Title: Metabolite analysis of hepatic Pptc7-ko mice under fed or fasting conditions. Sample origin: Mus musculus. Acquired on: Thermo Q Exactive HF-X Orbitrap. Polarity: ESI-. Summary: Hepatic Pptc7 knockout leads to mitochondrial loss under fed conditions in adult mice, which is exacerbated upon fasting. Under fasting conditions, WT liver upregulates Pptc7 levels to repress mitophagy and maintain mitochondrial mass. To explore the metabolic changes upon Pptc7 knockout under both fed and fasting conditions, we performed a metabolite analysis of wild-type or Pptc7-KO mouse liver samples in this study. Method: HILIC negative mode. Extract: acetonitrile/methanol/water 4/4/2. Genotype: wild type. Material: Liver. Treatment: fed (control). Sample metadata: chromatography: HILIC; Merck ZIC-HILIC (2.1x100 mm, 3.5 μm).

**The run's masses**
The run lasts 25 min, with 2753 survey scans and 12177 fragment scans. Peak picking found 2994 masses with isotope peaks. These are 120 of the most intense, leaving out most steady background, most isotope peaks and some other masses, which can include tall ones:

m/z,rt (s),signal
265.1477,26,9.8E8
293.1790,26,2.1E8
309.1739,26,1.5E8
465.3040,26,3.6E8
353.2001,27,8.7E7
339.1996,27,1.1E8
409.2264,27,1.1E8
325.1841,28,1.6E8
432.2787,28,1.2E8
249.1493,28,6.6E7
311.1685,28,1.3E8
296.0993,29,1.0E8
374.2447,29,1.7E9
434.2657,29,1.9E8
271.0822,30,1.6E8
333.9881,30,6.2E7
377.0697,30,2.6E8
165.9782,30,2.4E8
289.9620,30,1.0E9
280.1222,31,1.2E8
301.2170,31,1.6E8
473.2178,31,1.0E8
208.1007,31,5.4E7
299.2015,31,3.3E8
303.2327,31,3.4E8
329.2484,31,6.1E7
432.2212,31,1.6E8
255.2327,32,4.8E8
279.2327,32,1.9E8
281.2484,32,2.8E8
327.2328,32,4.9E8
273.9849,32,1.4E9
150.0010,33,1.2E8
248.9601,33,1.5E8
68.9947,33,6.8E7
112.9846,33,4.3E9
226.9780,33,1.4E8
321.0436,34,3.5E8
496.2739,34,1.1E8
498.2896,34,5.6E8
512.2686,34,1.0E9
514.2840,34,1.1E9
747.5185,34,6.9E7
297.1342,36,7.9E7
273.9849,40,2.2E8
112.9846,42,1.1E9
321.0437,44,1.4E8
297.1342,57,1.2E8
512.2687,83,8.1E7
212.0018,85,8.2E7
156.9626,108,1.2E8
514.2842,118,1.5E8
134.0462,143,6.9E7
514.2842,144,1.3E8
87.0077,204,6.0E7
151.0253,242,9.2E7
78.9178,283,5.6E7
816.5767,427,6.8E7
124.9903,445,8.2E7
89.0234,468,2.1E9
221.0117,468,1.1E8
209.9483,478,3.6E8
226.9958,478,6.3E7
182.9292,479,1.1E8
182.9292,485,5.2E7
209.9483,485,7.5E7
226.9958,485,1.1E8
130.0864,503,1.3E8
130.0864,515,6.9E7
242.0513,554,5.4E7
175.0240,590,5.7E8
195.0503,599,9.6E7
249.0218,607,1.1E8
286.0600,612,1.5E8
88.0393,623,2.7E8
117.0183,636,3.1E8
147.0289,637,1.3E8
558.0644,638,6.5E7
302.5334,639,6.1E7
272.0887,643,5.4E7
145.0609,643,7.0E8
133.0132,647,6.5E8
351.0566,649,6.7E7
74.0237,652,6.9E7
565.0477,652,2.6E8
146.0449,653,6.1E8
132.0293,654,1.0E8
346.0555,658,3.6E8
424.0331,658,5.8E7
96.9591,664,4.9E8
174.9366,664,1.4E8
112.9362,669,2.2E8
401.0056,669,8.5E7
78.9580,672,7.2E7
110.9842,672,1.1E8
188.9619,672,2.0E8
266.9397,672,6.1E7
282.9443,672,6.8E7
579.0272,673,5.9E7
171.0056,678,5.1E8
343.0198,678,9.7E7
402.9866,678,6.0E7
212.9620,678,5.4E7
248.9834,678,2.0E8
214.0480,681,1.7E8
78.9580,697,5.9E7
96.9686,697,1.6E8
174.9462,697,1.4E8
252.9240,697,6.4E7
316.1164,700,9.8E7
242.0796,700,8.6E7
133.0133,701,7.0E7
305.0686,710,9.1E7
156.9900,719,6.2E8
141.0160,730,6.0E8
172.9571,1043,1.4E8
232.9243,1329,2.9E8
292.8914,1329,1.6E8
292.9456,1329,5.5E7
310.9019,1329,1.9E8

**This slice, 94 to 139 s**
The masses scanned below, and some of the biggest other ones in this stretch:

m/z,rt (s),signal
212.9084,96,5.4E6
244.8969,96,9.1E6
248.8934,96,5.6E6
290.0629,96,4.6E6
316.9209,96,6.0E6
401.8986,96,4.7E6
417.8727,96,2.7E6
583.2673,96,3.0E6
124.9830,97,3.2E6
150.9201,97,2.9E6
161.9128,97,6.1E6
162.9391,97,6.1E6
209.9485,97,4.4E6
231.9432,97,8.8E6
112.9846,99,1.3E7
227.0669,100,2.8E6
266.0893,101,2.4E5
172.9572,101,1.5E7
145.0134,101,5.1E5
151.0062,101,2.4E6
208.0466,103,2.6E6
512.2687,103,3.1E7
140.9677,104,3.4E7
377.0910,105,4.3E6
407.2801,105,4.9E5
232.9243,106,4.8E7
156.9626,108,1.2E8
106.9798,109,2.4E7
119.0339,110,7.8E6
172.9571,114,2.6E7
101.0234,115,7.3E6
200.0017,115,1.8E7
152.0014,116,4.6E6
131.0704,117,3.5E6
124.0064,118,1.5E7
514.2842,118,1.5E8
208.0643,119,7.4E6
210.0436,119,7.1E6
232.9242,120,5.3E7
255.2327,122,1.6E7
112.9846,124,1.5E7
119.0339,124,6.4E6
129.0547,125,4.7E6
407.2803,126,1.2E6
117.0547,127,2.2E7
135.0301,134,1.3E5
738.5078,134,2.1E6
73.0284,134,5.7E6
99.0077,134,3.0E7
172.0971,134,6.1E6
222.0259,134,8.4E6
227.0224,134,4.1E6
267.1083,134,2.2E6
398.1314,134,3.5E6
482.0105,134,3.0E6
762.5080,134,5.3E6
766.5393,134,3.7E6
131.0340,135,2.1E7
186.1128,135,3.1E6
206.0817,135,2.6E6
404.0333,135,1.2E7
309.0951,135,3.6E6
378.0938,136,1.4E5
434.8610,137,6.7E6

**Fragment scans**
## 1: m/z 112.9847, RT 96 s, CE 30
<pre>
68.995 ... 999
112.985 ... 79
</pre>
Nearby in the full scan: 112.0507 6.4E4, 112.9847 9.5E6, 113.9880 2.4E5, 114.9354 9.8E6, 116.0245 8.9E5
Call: Tentatively Trifluoroacetic acid, O=C(O)C(F)(F)F or a related isomer (C2HF3O2, [M-H]-). (p = 0.52). Class: Carboxylic acids and derivatives.
Peak formulas, by exact mass: m/z 68.995 CF3- (loss of CO2); m/z 112.985 precursor
Structure candidates for C2HF3O2 [M-H]-, most likely first: Trifluoroacetic acid, O=C(O)C(F)(F)F, p=49%; none of these, p=51%

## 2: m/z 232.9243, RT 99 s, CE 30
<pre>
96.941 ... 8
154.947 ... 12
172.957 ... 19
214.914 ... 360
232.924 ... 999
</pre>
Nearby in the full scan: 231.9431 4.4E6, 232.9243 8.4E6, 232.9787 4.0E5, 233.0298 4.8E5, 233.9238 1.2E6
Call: Likely inorganic or metal-containing ion. (p = 0.80)

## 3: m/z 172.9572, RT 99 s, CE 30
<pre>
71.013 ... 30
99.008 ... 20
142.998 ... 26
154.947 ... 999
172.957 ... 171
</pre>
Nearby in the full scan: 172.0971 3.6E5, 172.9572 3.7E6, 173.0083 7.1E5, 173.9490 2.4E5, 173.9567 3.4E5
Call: Likely inorganic or metal-containing ion. (p = 0.80)

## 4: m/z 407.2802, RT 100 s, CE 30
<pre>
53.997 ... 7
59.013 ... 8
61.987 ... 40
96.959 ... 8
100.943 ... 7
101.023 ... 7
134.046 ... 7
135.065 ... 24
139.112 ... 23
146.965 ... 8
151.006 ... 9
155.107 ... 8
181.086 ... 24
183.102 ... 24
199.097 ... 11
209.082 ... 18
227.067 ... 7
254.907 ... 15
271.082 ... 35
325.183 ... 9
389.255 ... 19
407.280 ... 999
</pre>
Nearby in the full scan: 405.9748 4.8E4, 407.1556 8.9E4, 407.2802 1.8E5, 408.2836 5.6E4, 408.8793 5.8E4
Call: Unknown.

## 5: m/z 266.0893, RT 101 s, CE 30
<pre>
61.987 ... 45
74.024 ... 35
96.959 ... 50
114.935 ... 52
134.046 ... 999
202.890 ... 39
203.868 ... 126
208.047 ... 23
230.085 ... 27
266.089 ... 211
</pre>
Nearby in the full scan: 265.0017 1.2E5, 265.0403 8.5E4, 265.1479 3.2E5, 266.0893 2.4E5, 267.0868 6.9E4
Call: Tentatively Adenosine, Nc1ncnc2c1ncn2C1OC(CO)C(O)C1O or a related isomer (C10H13N5O4, [M-H]-). This scan alone may not settle the call. (p = 0.65).
Peak formulas, by exact mass: m/z 134.046 C5H4N5- (loss of C5H8O4); m/z 266.089 precursor
Structure candidates for C10H13N5O4 [M-H]-, most likely first: Adenosine, Nc1ncnc2c1ncn2C1OC(CO)C(O)C1O, p=47%; Nc1nncc2c1ncn2C1OC(CO)C(O)C1O, p=4%; none of these, p=49%

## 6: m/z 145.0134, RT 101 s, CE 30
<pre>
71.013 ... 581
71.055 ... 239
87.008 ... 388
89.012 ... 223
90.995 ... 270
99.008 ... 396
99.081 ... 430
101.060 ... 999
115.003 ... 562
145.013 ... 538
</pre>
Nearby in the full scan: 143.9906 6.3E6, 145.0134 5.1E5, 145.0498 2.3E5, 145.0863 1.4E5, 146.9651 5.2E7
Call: The ion is C5H5O5-. The spectrum may be mixed.

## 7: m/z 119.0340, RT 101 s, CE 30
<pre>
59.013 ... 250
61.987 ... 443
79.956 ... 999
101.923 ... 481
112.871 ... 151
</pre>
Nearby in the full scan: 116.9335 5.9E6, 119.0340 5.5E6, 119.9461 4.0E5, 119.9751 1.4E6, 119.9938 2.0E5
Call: Neutral losses: C2H4O2 to 59.013.

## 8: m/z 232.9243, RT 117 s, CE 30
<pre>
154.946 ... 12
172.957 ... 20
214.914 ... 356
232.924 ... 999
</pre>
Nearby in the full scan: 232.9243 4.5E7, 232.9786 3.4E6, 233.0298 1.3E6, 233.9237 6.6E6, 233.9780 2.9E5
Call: Likely inorganic or metal-containing ion. (p = 0.80)

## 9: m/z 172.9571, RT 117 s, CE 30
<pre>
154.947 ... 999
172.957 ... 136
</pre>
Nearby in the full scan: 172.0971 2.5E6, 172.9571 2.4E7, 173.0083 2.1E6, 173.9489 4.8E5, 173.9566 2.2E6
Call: Likely inorganic or metal-containing ion. (p = 0.80)

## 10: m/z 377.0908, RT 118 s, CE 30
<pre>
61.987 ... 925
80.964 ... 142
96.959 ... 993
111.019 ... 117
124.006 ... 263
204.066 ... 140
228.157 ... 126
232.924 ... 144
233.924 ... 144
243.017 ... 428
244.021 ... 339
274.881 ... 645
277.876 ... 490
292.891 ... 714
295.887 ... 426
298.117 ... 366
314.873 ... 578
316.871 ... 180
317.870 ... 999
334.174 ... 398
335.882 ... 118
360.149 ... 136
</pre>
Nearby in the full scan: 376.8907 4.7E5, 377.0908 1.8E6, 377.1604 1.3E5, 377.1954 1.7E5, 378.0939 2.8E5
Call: Unassigned.

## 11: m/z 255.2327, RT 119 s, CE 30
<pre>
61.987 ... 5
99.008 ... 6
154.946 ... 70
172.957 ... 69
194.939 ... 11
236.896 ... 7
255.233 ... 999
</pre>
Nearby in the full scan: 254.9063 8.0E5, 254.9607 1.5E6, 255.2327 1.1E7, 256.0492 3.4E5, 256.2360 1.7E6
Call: Ion C16H31O2-, likely [M-H]- of C16H32O2; structure open.

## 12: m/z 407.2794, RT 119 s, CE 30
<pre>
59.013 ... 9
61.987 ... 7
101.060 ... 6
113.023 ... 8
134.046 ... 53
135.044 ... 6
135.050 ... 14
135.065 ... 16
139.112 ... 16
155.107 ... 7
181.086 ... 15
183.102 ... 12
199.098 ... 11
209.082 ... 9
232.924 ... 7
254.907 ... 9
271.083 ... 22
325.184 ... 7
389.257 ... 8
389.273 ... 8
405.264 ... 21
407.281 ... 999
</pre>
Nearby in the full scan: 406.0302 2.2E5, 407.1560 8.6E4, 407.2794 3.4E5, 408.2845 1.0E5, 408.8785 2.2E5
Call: Not annotated.

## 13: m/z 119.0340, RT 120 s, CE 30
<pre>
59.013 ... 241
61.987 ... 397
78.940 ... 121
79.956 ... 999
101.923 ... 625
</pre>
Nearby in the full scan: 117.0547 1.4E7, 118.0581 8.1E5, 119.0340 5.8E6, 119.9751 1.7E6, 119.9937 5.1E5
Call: Neutral losses: C2H4O2 to 59.013.

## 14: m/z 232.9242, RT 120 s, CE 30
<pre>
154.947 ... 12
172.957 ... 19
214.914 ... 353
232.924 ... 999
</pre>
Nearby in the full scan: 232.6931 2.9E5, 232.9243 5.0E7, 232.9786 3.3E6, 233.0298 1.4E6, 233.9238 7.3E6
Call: Likely inorganic or metal-containing ion. (p = 0.80)

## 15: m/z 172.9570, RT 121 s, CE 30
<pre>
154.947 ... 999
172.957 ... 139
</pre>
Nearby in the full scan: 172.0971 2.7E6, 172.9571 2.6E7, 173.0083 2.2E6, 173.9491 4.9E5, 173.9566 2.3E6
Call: Likely inorganic or metal-containing ion. (p = 0.80)

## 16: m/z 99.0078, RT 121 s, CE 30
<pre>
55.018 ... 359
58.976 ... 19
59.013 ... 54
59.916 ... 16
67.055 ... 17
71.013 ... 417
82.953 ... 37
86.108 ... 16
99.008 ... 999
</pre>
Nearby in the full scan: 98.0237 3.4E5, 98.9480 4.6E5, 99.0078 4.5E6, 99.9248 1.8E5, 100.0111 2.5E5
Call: Ion C4H3O3-, likely [M-H]- of C4H4O3; structure open. (p = 0.81).
Peak formulas, by exact mass: m/z 55.018 C3H3O- (loss of CO2); m/z 71.013 C3H3O2- (loss of CO); m/z 99.008 precursor
Structure candidates for C4H4O3 [M-H]-, most likely first: Succinic anhydride, O=C1CCC(=O)O1, p=28%; none of these, p=72%

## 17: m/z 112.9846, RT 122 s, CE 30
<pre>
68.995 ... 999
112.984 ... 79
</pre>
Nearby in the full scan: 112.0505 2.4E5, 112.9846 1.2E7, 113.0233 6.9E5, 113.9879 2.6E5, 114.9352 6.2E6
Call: [M-H]- of C2HF3O2; best candidate, uncertain: Trifluoroacetic acid, O=C(O)C(F)(F)F. (p = 0.65).
Peak formulas, by exact mass: m/z 68.995 CF3- (loss of CO2); m/z 112.984 precursor
Structure candidates for C2HF3O2 [M-H]-, most likely first: Trifluoroacetic acid, O=C(O)C(F)(F)F, p=65%; none of these, p=35%

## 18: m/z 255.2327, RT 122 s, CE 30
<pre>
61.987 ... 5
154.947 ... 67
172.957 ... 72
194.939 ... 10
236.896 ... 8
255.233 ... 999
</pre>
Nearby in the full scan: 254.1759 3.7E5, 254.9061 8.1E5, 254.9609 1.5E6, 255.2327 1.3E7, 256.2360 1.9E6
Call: Ion C16H31O2-, likely [M-H]- of C16H32O2; structure open.

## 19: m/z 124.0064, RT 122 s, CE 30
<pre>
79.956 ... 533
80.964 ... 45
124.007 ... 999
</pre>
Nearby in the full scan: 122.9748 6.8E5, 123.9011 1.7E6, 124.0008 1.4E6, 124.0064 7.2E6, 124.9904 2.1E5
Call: Likely inorganic or metal-containing ion. This scan alone may not settle the call. (p = 0.76)

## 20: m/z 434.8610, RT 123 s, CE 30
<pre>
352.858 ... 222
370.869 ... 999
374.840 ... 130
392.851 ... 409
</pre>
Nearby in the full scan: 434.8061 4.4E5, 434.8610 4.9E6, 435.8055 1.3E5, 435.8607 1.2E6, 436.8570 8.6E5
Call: Likely inorganic or metal-containing ion. (p = 0.80)

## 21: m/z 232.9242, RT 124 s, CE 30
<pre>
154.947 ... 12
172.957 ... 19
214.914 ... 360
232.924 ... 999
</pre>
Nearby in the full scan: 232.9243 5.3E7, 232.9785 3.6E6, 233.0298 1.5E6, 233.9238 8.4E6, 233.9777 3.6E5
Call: Likely inorganic or metal-containing ion. (p = 0.80)

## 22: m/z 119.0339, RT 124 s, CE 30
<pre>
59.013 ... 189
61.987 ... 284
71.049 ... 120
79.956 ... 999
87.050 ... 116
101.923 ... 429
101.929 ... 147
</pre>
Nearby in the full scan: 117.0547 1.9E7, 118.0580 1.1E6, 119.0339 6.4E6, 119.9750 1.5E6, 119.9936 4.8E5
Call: Neutral losses: C2H4O2 to 59.013.

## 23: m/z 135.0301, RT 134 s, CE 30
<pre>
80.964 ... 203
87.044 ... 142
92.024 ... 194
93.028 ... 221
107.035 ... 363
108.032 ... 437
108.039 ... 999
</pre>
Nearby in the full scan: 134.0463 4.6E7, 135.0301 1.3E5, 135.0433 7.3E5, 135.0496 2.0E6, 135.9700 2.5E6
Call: Ion formula probably C5H3N4O-. The spectrum may be mixed.

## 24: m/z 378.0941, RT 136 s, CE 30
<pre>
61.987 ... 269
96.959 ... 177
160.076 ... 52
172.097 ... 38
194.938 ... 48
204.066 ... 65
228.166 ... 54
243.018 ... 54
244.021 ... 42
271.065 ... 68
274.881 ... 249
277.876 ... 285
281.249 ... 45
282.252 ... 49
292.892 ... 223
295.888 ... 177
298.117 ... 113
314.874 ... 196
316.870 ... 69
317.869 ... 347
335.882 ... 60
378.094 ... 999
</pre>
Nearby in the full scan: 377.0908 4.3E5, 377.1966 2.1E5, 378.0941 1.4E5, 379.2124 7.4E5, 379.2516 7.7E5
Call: Unknown.

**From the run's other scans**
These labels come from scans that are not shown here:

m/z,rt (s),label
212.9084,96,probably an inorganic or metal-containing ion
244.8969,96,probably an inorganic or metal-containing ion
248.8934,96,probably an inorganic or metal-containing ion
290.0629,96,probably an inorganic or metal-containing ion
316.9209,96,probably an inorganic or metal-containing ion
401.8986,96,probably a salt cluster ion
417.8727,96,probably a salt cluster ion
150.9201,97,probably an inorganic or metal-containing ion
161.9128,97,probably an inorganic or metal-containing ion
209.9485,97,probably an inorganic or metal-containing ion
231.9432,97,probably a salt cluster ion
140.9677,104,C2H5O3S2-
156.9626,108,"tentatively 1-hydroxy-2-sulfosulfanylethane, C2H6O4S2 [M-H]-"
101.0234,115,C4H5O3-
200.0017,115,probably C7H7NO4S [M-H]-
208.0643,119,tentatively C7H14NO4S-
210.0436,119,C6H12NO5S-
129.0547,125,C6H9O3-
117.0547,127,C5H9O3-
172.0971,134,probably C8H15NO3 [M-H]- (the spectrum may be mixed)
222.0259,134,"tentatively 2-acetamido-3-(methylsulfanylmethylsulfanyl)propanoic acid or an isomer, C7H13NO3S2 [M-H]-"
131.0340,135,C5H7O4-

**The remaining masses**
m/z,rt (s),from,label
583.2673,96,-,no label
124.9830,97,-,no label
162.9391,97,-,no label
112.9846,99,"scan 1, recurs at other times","tentatively Trifluoroacetic acid or an isomer, C2HF3O2 [M-H]-, usually a lab contaminant (perhaps background, or a peak's tail)"
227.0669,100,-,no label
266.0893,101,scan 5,"tentatively Adenosine or an isomer, C10H13N5O4 [M-H]-"
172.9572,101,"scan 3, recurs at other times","probably an inorganic or metal-containing ion (perhaps background, or a peak's tail)"
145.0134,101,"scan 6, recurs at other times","probably C5H5O5- (the spectrum may be mixed) (perhaps background, or a peak's tail)"
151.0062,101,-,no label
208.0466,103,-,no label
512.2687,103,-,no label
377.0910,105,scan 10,no label
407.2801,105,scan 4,no label
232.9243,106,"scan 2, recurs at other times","probably an inorganic or metal-containing ion (perhaps background, or a peak's tail)"
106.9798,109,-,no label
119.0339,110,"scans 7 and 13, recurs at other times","no label (perhaps background, or a peak's tail)"
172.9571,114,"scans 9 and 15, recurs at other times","probably an inorganic or metal-containing ion (perhaps background, or a peak's tail)"
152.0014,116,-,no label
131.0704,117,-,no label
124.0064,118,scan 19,probably an inorganic or metal-containing ion
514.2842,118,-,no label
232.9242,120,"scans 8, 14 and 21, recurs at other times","probably an inorganic or metal-containing ion (perhaps background, or a peak's tail)"
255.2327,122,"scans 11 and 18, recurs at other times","probably C16H32O2 [M-H]- (perhaps background, or a peak's tail)"
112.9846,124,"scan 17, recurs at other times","tentatively Trifluoroacetic acid, C2HF3O2 [M-H]-, usually a lab contaminant (perhaps background, or a peak's tail)"
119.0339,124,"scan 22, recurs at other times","no label (perhaps background, or a peak's tail)"
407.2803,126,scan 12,no label
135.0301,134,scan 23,tentatively C5H3N4O- (the spectrum may be mixed)
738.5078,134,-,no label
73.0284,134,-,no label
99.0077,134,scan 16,probably C4H4O3 [M-H]-
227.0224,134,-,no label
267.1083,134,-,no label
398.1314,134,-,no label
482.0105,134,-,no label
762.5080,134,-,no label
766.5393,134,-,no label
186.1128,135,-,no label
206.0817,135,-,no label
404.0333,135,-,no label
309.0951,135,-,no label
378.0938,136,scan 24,no label
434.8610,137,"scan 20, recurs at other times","probably an inorganic or metal-containing ion (perhaps background, or a peak's tail)"